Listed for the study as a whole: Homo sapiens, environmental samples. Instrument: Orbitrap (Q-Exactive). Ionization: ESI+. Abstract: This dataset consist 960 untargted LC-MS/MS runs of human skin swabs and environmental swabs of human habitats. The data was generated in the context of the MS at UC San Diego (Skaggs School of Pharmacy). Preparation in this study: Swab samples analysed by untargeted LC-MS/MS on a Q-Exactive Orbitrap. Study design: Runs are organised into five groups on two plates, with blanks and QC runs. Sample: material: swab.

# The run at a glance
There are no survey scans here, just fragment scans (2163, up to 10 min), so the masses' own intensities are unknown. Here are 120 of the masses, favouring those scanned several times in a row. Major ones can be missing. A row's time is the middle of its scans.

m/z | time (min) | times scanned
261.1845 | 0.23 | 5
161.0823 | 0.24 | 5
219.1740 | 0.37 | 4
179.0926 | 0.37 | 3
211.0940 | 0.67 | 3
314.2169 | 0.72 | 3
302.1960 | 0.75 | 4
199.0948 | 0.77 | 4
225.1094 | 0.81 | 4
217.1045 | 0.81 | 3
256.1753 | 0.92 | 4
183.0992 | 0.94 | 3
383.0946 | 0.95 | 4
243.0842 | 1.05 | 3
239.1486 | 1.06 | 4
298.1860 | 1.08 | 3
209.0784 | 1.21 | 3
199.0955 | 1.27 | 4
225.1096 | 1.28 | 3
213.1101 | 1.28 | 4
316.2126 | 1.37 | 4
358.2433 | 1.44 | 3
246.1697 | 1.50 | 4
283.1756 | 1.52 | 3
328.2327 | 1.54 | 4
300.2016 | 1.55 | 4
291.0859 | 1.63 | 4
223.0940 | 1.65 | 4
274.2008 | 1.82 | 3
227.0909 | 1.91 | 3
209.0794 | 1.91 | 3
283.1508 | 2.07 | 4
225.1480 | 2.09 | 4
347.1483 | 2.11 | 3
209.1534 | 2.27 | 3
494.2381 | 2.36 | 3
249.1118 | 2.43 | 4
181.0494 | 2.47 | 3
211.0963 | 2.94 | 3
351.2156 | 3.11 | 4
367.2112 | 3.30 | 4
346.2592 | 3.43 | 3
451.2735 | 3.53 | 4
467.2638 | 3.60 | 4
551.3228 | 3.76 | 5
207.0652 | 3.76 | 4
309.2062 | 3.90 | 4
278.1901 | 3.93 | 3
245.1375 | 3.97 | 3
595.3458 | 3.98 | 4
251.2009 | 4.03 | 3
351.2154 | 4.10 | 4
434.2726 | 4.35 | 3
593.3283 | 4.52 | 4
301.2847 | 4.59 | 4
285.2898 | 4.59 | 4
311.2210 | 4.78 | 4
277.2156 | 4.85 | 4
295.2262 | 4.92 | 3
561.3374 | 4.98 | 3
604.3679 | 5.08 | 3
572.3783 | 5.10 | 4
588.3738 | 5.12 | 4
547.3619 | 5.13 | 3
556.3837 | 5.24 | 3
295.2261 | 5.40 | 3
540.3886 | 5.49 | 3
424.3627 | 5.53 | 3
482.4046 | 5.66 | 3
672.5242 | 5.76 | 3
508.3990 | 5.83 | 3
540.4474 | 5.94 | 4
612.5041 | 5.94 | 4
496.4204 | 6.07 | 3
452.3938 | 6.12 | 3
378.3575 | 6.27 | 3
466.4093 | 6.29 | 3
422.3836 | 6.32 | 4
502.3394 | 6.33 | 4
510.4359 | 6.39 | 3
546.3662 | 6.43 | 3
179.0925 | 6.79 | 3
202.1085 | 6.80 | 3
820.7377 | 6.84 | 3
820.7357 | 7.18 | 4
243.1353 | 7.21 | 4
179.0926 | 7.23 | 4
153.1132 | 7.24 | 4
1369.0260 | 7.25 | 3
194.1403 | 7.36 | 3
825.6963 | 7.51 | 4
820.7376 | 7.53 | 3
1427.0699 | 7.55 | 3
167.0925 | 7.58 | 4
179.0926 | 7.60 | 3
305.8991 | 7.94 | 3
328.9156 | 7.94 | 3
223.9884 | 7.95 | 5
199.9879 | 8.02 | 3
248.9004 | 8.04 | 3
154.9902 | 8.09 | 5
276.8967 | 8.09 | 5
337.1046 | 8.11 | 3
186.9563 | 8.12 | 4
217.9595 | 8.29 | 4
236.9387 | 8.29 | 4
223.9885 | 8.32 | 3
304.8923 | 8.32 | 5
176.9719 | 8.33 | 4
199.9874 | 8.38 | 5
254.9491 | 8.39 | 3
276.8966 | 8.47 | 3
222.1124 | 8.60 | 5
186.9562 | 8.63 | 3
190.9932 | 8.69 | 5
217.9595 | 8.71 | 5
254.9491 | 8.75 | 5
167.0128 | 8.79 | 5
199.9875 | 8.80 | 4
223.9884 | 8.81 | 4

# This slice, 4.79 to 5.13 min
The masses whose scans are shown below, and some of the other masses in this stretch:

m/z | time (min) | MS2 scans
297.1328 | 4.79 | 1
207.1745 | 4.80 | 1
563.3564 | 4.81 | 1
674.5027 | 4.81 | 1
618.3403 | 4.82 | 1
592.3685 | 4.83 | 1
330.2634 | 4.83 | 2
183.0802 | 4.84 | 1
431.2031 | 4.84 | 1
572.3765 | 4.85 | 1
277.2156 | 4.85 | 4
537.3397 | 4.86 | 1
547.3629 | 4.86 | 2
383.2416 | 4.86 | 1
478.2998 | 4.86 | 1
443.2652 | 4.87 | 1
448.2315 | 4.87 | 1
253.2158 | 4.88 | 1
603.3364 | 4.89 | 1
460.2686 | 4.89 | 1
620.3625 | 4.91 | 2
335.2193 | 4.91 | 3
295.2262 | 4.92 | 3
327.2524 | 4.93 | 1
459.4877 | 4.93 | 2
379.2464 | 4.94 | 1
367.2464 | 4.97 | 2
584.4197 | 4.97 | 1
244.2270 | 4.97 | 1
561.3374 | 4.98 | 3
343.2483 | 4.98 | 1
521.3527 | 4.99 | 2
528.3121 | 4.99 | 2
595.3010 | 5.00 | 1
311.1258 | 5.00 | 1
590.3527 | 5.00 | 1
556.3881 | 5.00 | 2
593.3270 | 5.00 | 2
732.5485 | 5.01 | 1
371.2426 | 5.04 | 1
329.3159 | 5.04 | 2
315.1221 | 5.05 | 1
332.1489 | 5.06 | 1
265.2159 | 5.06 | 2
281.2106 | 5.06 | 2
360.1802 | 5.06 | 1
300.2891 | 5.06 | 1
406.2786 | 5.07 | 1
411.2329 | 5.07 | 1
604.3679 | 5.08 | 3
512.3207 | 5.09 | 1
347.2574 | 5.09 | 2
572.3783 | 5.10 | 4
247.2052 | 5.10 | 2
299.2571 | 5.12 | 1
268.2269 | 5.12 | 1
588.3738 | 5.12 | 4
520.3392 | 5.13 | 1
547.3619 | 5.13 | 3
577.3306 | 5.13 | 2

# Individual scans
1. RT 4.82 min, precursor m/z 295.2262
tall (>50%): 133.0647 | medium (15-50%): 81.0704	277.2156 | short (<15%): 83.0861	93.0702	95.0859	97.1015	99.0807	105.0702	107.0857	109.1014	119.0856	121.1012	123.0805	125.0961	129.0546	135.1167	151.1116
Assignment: Likely formula C18H30O3 ([M+H]+, ion C18H31O3+). Confidence 0.91.
Fragment ions:
277.2156 C18H29O2+ (loss of H2O)
151.1116 C10H15O+ (loss of C8H16O2)
135.1167 C10H15+ (loss of C8H16O3)
133.0647 C9H9O+
129.0546 C6H9O3+ (loss of C12H22)
125.0961 C8H13O+ (loss of C10H18O2)
123.0805 C8H11O+ (loss of C10H20O2)
121.1012 C9H13+ (loss of C9H18O3)
119.0856 C9H11+ (loss of C9H20O3)
109.1014 C8H13+ (loss of C10H18O3)
107.0857 C8H11+ (loss of C10H20O3)
105.0702 C8H9+ (loss of C10H22O3)
99.0807 C6H11O+ (loss of C12H20O2)
97.1015 C7H13+ (loss of C11H18O3)
95.0859 C7H11+
93.0702 C7H9+
83.0861 C6H11+
81.0704 C6H9+

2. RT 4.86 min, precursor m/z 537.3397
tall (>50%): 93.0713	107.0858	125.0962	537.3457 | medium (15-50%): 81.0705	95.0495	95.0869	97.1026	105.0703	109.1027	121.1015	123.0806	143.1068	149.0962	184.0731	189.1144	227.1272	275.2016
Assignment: Fragments with one fitting formula: 149.0962 C10H13O+, 143.1068 C8H15O2+, 125.0962 C8H13O+, 123.0806 C8H11O+, 121.1015 C9H13+, 107.0858 C8H11+, 105.0703 C8H9+, 95.0495 C6H7O+, 81.0705 C6H9+.

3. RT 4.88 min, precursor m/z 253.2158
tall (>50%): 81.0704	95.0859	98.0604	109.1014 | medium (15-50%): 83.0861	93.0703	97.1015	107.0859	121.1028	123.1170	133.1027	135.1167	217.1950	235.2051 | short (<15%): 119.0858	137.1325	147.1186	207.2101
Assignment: Composition C16H29O2+; not identified further. Confidence 1.00.
Fragment ions:
235.2051 C16H27O+ (loss of H2O)
217.1950 C16H25+ (loss of 2 H2O)
207.2101 C15H27+ (loss of CH2O2)
137.1325 C10H17+ (loss of C6H12O2)
135.1167 C10H15+ (loss of C6H14O2)
123.1170 C9H15+ (loss of C7H14O2)
119.0858 C9H11+
109.1014 C8H13+ (loss of C8H16O2)
107.0859 C8H11+ (loss of C8H18O2)
97.1015 C7H13+ (loss of C9H16O2)
95.0859 C7H11+ (loss of C9H18O2)
93.0703 C7H9+ (loss of C9H20O2)
83.0861 C6H11+ (loss of C10H18O2)
81.0704 C6H9+ (loss of C10H20O2)

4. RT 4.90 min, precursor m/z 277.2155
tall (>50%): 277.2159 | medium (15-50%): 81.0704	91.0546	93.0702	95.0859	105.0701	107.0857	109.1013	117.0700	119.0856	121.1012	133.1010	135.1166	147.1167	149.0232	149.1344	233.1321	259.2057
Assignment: Comes out with scan 1, and together they fit one molecule, C18H30O3, as [M+H]+ there and [M+H-H2O]+ here. The ion is then C18H29O2+.
Fragment ions:
277.2159 C18H29O2+ (precursor)
259.2057 C18H27O+ (loss of H2O)
147.1167 C11H15+ (loss of C7H14O2)
135.1166 C10H15+ (loss of C8H14O2)
133.1010 C10H13+ (loss of C8H16O2)
121.1012 C9H13+ (loss of C9H16O2)
119.0856 C9H11+ (loss of C9H18O2)
117.0700 C9H9+ (loss of C9H20O2)
109.1013 C8H13+ (loss of C10H16O2)
107.0857 C8H11+ (loss of C10H18O2)
105.0701 C8H9+ (loss of C10H20O2)
95.0859 C7H11+ (loss of C11H18O2)
93.0702 C7H9+ (loss of C11H20O2)
91.0546 C7H7+ (loss of C11H22O2)
81.0704 C6H9+ (loss of C12H20O2)

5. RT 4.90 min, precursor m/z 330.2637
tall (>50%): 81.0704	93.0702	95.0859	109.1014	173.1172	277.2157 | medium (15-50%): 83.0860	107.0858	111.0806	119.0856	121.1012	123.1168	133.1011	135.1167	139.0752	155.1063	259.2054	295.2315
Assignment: Likely formula C18H32O4 ([M+NH4]+, ion C18H36NO4+). Confidence 0.95.
Fragment ions:
277.2157 C18H29O2+ (loss of 2 H2O + NH3)
259.2054 C18H27O+
173.1172 C9H17O3+ (loss of C9H19NO)
155.1063 C9H15O2+ (loss of C9H21NO2)
139.0752 C8H11O2+
135.1167 C10H15+
133.1011 C10H13+
123.1168 C9H15+
121.1012 C9H13+
119.0856 C9H11+
111.0806 C7H11O+
109.1014 C8H13+
107.0858 C8H11+
95.0859 C7H11+
93.0702 C7H9+
83.0860 C6H11+
81.0704 C6H9+

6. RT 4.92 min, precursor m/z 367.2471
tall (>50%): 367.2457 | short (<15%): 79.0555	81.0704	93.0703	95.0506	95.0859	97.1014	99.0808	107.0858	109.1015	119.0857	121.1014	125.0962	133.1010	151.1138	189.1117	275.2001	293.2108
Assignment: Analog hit: FA 18:2;O3 | [M+H-H2O]+ | delta +56.0262 | +C3H4O. That gives C21H35O5+. The formula is firmer than the structure.
Fragment ions:
367.2457 C21H35O5+ (precursor)
293.2108 C18H29O3+ (loss of C3H6O2)
275.2001 C18H27O2+ (loss of C3H8O3)
133.1010 C10H13+
125.0962 C8H13O+
121.1014 C9H13+
119.0857 C9H11+
109.1015 C8H13+
107.0858 C8H11+
97.1014 C7H13+
95.0859 C7H11+
93.0703 C7H9+
81.0704 C6H9+

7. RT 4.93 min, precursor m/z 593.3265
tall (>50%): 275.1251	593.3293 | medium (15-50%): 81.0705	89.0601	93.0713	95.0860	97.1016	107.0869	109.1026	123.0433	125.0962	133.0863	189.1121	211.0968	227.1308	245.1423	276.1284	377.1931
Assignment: Fragments with one fitting formula: 133.0863 C6H13O3+, 125.0962 C8H13O+, 97.1016 C7H13+, 95.0860 C7H11+, 89.0601 C4H9O2+, 81.0705 C6H9+. Commonly read as 133.0863 (polyethylene glycol unit), 89.0601 (polyethylene glycol unit), though other structures fit.

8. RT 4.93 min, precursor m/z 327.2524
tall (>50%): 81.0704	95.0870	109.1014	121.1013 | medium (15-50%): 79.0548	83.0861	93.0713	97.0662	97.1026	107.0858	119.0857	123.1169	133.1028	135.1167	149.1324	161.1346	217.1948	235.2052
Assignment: Composition C19H35O4+; not identified further. Confidence 1.00.
Fragment ions:
235.2052 C16H27O+ (loss of C3H8O3)
217.1948 C16H25+
149.1324 C11H17+ (loss of C8H18O4)
135.1167 C10H15+ (loss of C9H20O4)
123.1169 C9H15+
121.1013 C9H13+
119.0857 C9H11+
109.1014 C8H13+
107.0858 C8H11+
83.0861 C6H11+
81.0704 C6H9+
79.0548 C6H7+

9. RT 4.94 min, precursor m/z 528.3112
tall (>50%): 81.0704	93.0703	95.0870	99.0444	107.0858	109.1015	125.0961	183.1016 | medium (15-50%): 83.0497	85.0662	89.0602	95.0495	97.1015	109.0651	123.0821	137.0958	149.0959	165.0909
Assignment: Fragments with one fitting formula: 125.0961 C8H13O+, 109.1015 C8H13+, 109.0651 C7H9O+, 107.0858 C8H11+, 99.0444 C5H7O2+, 97.1015 C7H13+, 95.0495 C6H7O+, 93.0703 C7H9+, 89.0602 C4H9O2+, 83.0497 C5H7O+, 81.0704 C6H9+. Commonly read as 89.0602 (polyethylene glycol unit), though other structures fit.

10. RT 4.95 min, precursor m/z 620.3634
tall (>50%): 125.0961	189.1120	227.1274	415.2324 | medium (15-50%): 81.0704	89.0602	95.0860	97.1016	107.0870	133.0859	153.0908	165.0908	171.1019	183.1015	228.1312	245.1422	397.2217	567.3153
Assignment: Composition C30H54NO12+; not identified further. Confidence 0.99.
Fragment ions:
567.3153 C30H47O10+ (loss of 2 H2O + NH3)
415.2324 C21H35O8+
397.2217 C21H33O7+
245.1422 C15H19NO2+•
227.1274 C12H19O4+
189.1120 C9H17O4+
183.1015 C10H15O3+
171.1019 C9H15O3+
165.0908 C10H13O2+
153.0908 C9H13O2+
133.0859 C6H13O3+
125.0961 C8H13O+
97.1016 C7H13+
95.0860 C7H11+
89.0602 C4H9O2+
81.0704 C6H9+

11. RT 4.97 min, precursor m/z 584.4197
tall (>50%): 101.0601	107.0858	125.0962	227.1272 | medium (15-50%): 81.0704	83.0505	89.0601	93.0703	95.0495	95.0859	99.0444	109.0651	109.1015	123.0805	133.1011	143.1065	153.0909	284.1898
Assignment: Fragments with one fitting formula: 133.1011 C10H13+, 125.0962 C8H13O+, 123.0805 C8H11O+, 109.1015 C8H13+, 109.0651 C7H9O+, 107.0858 C8H11+, 101.0601 C5H9O2+, 99.0444 C5H7O2+, 95.0859 C7H11+, 95.0495 C6H7O+, 93.0703 C7H9+, 89.0601 C4H9O2+, 81.0704 C6H9+. Commonly read as 89.0601 (polyethylene glycol unit), though other structures fit.

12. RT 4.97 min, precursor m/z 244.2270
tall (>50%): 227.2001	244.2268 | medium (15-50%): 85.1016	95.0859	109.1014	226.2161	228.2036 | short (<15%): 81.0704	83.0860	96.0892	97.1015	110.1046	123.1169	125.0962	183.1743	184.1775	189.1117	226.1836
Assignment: [M+H]+ of C14H29NO2; a weak lead is N-lauroylethanolamine, CCCCCCCCCCCC(=O)NCCO or something close to it. Confidence 0.52. Likely class: Organonitrogen compounds.
Fragment ions:
244.2268 C14H30NO2+ (precursor)
227.2001 C14H27O2+ (loss of NH3)
226.2161 C14H28NO+ (loss of H2O)
183.1743 C12H23O+ (loss of C2H7NO)
123.1169 C9H15+
109.1014 C8H13+
97.1015 C7H13+ (loss of C7H17NO2)
95.0859 C7H11+
85.1016 C6H13+ (loss of C8H17NO2)
83.0860 C6H11+ (loss of C8H19NO2)
81.0704 C6H9+

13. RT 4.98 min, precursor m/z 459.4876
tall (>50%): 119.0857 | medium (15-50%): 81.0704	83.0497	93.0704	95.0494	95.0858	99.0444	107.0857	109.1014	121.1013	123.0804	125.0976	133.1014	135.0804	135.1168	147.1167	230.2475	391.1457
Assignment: Best ion formula, uncertain: C28H63N2O2+. A better scan would help confirm this.

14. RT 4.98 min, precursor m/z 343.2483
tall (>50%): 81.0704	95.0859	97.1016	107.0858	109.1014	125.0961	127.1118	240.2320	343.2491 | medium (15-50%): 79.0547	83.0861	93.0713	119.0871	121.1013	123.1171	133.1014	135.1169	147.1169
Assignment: Best ion formula, uncertain: C19H35O5+.
Fragment ions:
343.2491 C19H35O5+ (precursor)
147.1169 C11H15+
135.1169 C10H15+
133.1014 C10H13+
127.1118 C8H15O+
125.0961 C8H13O+
123.1171 C9H15+
121.1013 C9H13+
109.1014 C8H13+
107.0858 C8H11+
97.1016 C7H13+
95.0859 C7H11+
83.0861 C6H11+
81.0704 C6H9+
79.0547 C6H7+

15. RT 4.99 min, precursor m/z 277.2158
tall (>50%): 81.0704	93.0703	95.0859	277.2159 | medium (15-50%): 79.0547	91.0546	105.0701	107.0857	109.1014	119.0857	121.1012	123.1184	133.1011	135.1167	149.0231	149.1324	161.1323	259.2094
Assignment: Comes out with scan 1, and together they fit one molecule, C18H30O3, as [M+H]+ there and [M+H-H2O]+ here. That would make the ion C18H29O2+.
Fragment ions:
277.2159 C18H29O2+ (precursor)
161.1323 C12H17+ (loss of C6H12O2)
149.1324 C11H17+ (loss of C7H12O2)
135.1167 C10H15+ (loss of C8H14O2)
133.1011 C10H13+ (loss of C8H16O2)
121.1012 C9H13+ (loss of C9H16O2)
119.0857 C9H11+ (loss of C9H18O2)
109.1014 C8H13+ (loss of C10H16O2)
107.0857 C8H11+ (loss of C10H18O2)
105.0701 C8H9+ (loss of C10H20O2)
95.0859 C7H11+ (loss of C11H18O2)
93.0703 C7H9+ (loss of C11H20O2)
91.0546 C7H7+ (loss of C11H22O2)
81.0704 C6H9+ (loss of C12H20O2)
79.0547 C6H7+ (loss of C12H22O2)

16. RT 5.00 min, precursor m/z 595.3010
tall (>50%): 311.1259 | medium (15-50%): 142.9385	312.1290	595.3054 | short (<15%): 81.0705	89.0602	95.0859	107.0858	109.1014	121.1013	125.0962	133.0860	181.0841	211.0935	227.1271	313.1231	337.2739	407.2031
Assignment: Fragments with one fitting formula: 125.0962 C8H13O+, 95.0859 C7H11+, 89.0602 C4H9O2+.

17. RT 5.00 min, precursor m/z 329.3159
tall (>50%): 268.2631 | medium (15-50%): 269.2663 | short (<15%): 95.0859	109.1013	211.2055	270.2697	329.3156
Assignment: Likely N,N-dimethyl-3-(tetradecanoylamino)propan-1-amine oxide, CCCCCCCCCCCCCC(=O)NCCC[N+](C)(C)[O-] or a close isomer (C19H40N2O2, [M+H]+). Confidence 0.72.
Fragment ions:
329.3156 C19H41N2O2+ (precursor)
268.2631 C17H34NO+ (loss of C2H7NO)

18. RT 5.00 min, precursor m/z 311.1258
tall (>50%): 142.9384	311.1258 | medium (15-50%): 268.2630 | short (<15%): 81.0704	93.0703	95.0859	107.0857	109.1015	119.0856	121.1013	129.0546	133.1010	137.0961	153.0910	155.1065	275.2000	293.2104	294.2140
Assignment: Fragments with one fitting formula: 137.0961 C9H13O+, 133.1010 C10H13+, 129.0546 C6H9O3+, 121.1013 C9H13+, 109.1015 C8H13+, 107.0857 C8H11+, 95.0859 C7H11+, 93.0703 C7H9+, 81.0704 C6H9+.

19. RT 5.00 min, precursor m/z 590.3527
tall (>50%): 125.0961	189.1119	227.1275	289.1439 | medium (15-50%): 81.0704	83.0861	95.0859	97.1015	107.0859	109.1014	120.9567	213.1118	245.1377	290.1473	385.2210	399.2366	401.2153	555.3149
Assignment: Best ion formula, uncertain: C29H52NO11+.
Fragment ions:
555.3149 C29H47O10+ (loss of H2O + NH3)
399.2366 C21H35O7+ (loss of C8H17NO4)
385.2210 C20H33O7+
289.1439 C17H21O4+
245.1377 C12H21O5+
227.1275 C12H19O4+
213.1118 C11H17O4+
189.1119 C9H17O4+
125.0961 C8H13O+
109.1014 C8H13+
107.0859 C8H11+
97.1015 C7H13+
95.0859 C7H11+
83.0861 C6H11+
81.0704 C6H9+

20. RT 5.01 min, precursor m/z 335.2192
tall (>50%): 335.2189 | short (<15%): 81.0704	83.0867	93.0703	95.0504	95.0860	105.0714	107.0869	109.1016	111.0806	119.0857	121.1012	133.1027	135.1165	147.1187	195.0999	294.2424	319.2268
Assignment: Comes out with scan 5, and together they fit one molecule, C18H32O4, as [M+NH4]+ there and [M+Na]+ here. The ion is then C18H32NaO4+.

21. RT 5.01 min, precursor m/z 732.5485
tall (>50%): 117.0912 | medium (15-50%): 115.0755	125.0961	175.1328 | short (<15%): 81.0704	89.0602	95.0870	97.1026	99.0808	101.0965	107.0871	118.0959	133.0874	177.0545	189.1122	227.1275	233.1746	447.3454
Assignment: Tentatively PPG (12), CC(O)COC(C)COC(C)COC(C)COC(C)COC(C)COC(C)COC(C)COC(C)COC(C)COC(C)COC(C)CO (C36H74O13, [M+NH4]+). Confidence 0.69.
Fragment ions:
233.1746 C12H25O4+
227.1275 C12H19O4+
189.1122 C9H17O4+
177.0545 C10H9O3+
175.1328 C9H19O3+
125.0961 C8H13O+
117.0912 C6H13O2+
115.0755 C6H11O2+
101.0965 C6H13O+
99.0808 C6H11O+
89.0602 C4H9O2+
81.0704 C6H9+
Possible structures for C36H74O13 [M+NH4]+ (probability):
0.69 PPG (12), CC(O)COC(C)COC(C)COC(C)COC(C)COC(C)COC(C)COC(C)COC(C)COC(C)COC(C)COC(C)CO
0.05 OCCCOCCCOCCCOCCCOCCCOCCCOCCCOCCCOCCCOCCCOCCCOCCCO
0.26 none of these

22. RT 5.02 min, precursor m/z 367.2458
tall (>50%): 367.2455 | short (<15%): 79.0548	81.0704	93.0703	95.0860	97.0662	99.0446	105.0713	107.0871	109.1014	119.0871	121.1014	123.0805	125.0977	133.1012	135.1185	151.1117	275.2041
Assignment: Fragments with one fitting formula: 133.1012 C10H13+, 123.0805 C8H11O+, 121.1014 C9H13+, 109.1014 C8H13+, 99.0446 C5H7O2+, 95.0860 C7H11+, 93.0703 C7H9+, 81.0704 C6H9+, 79.0548 C6H7+.

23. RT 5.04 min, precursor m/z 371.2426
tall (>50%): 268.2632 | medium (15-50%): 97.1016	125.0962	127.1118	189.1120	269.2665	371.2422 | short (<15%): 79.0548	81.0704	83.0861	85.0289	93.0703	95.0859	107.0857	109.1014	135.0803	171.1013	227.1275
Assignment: Likely formula C20H34O6 ([M+H]+, ion C20H35O6+). Confidence 0.81.
Fragment ions:
371.2422 C20H35O6+ (precursor)
227.1275 C12H19O4+ (loss of C8H16O2)
189.1120 C9H17O4+ (loss of C11H18O2)
171.1013 C9H15O3+
135.0803 C9H11O+
127.1118 C8H15O+
125.0962 C8H13O+
109.1014 C8H13+
107.0857 C8H11+
97.1016 C7H13+
95.0859 C7H11+
93.0703 C7H9+
85.0289 C4H5O2+
83.0861 C6H11+
81.0704 C6H9+
79.0548 C6H7+

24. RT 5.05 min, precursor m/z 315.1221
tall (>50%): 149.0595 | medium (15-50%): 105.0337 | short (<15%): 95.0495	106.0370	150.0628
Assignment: Likely Diethylene glycol dibenzoate, O=C(OCCOCCOC(=O)c1ccccc1)c1ccccc1 or a close isomer (C18H18O5, [M+H]+). Confidence 0.89.
Fragment ions:
149.0595 C9H9O2+ (loss of C9H10O3)
105.0337 C7H5O+
Possible structures for C18H18O5 [M+H]+ (probability):
0.42 Diethylene glycol dibenzoate, O=C(OCCOCCOC(=O)c1ccccc1)c1ccccc1
0.58 none of these

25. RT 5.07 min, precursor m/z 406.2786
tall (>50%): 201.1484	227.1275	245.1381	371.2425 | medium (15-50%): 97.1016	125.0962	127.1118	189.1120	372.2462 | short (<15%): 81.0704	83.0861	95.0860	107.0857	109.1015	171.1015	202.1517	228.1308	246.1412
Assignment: Best ion formula, uncertain: C20H40NO7+.
Fragment ions:
371.2425 C20H35O6+ (loss of H2O + NH3)
245.1381 C12H21O5+ (loss of C8H19NO2)
201.1484 C11H21O3+
189.1120 C9H17O4+
171.1015 C9H15O3+
127.1118 C8H15O+
125.0962 C8H13O+
109.1015 C8H13+
107.0857 C8H11+
97.1016 C7H13+
95.0860 C7H11+
83.0861 C6H11+
81.0704 C6H9+

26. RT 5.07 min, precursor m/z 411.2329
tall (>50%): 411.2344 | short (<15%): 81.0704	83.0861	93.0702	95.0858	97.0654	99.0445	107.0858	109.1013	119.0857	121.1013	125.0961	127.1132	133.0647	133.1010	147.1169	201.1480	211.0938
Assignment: Best ion formula, uncertain: C20H36NaO7+.
Fragment ions:
411.2344 C20H36NaO7+ (precursor)
211.0938 C9H16NaO4+
201.1480 C11H21O3+
147.1169 C11H15+
133.1010 C10H13+
133.0647 C9H9O+
125.0961 C8H13O+
121.1013 C9H13+
119.0857 C9H11+
109.1013 C8H13+
107.0858 C8H11+
99.0445 C5H7O2+
97.0654 C6H9O+
95.0858 C7H11+
93.0702 C7H9+
83.0861 C6H11+
81.0704 C6H9+

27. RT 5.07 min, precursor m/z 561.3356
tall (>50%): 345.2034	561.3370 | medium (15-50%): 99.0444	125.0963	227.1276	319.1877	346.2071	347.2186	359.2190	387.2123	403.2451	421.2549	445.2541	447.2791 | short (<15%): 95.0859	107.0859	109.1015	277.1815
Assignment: Fragments with one fitting formula: 125.0963 C8H13O+, 109.1015 C8H13+, 107.0859 C8H11+, 99.0444 C5H7O2+, 95.0859 C7H11+.

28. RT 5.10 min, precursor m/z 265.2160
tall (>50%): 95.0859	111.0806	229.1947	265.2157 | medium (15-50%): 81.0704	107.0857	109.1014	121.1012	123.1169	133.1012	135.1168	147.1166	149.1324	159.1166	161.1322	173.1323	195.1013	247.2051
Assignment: Composition C17H29O2+; not identified further. Confidence 1.00.
Fragment ions:
265.2157 C17H29O2+ (precursor)
247.2051 C17H27O+ (loss of H2O)
229.1947 C17H25+ (loss of 2 H2O)
161.1322 C12H17+ (loss of C5H12O2)
149.1324 C11H17+ (loss of C6H12O2)
147.1166 C11H15+ (loss of C6H14O2)
135.1168 C10H15+ (loss of C7H14O2)
133.1012 C10H13+ (loss of C7H16O2)
123.1169 C9H15+ (loss of C8H14O2)
121.1012 C9H13+ (loss of C8H16O2)
111.0806 C7H11O+ (loss of C10H18O)
109.1014 C8H13+ (loss of C9H16O2)
107.0857 C8H11+ (loss of C9H18O2)
95.0859 C7H11+ (loss of C10H18O2)
81.0704 C6H9+ (loss of C11H20O2)

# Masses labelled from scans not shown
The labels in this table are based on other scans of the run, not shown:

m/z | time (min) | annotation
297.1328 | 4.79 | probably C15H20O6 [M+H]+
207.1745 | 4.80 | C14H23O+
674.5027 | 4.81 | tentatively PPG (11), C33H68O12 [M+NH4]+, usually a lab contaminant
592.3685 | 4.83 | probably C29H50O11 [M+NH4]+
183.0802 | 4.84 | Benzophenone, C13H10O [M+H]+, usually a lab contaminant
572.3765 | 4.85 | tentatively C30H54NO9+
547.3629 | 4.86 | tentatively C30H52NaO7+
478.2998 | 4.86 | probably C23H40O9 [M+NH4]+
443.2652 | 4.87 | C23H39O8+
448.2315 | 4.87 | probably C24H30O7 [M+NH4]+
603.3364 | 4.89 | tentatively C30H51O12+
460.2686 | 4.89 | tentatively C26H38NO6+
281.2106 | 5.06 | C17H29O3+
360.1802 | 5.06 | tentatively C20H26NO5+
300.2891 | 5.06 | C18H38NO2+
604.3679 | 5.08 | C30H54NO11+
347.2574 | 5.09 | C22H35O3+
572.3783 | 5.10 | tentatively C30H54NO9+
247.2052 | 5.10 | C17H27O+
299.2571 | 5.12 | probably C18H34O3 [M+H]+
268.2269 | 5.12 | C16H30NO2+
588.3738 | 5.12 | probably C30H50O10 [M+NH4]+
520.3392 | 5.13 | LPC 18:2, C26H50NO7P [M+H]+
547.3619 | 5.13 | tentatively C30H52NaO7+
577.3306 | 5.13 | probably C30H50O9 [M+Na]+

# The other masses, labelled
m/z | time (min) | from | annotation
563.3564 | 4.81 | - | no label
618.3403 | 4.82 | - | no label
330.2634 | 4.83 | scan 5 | probably C18H32O4 [M+NH4]+
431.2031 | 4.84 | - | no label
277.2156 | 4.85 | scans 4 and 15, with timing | probably [M+H-H2O]+ of the molecule that gives 295.2262 (C18H30O3)
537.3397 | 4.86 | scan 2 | no label
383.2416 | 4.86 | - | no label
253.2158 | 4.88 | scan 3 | C16H29O2+
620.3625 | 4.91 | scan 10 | C30H54NO12+
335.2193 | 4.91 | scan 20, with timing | probably [M+Na]+ of the molecule that gives 330.2634 (C18H32O4)
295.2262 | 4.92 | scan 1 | probably C18H30O3 [M+H]+
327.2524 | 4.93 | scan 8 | C19H35O4+
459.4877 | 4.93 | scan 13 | tentatively C28H63N2O2+
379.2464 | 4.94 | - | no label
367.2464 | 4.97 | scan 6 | C21H35O5+
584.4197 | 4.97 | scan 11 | no label
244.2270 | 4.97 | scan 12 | tentatively N-lauroylethanolamine or an isomer, C14H29NO2 [M+H]+
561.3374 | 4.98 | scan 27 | no label
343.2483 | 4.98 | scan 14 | tentatively C19H35O5+
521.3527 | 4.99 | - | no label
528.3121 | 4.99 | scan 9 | no label
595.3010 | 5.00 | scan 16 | no label
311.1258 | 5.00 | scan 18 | no label
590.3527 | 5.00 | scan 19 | tentatively C29H52NO11+
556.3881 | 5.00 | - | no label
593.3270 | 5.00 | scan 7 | no label
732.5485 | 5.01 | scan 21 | tentatively PPG (12), C36H74O13 [M+NH4]+, usually a lab contaminant
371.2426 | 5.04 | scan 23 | probably C20H34O6 [M+H]+
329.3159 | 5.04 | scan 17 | likely N,N-dimethyl-3-(tetradecanoylamino)propan-1-amine oxide or an isomer, C19H40N2O2 [M+H]+, usually a lab contaminant
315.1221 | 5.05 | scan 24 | likely Diethylene glycol dibenzoate or an isomer, C18H18O5 [M+H]+, usually a lab contaminant
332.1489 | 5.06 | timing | probably [M+NH4]+ of the molecule that gives 315.1221 (likely Diethylene glycol dibenzoate or an isomer), usually a lab contaminant
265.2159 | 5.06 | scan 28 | C17H29O2+
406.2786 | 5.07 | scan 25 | tentatively C20H40NO7+
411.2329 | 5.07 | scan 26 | tentatively C20H36NaO7+
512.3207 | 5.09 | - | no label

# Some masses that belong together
- At 4.83 min, 2 masses probably come from one molecule, C18H32O4: 330.2634 [M+NH4]+ and 335.2193 [M+Na]+.
- At 4.92 min, 2 masses probably come from one molecule, C18H30O3: 295.2262 [M+H]+ and 277.2156 [M+H-H2O]+.
- At 5.05 min, 2 masses probably come from one molecule, likely Diethylene glycol dibenzoate or an isomer (C18H18O5), usually a lab contaminant: 315.1221 [M+H]+ and 332.1489 [M+NH4]+.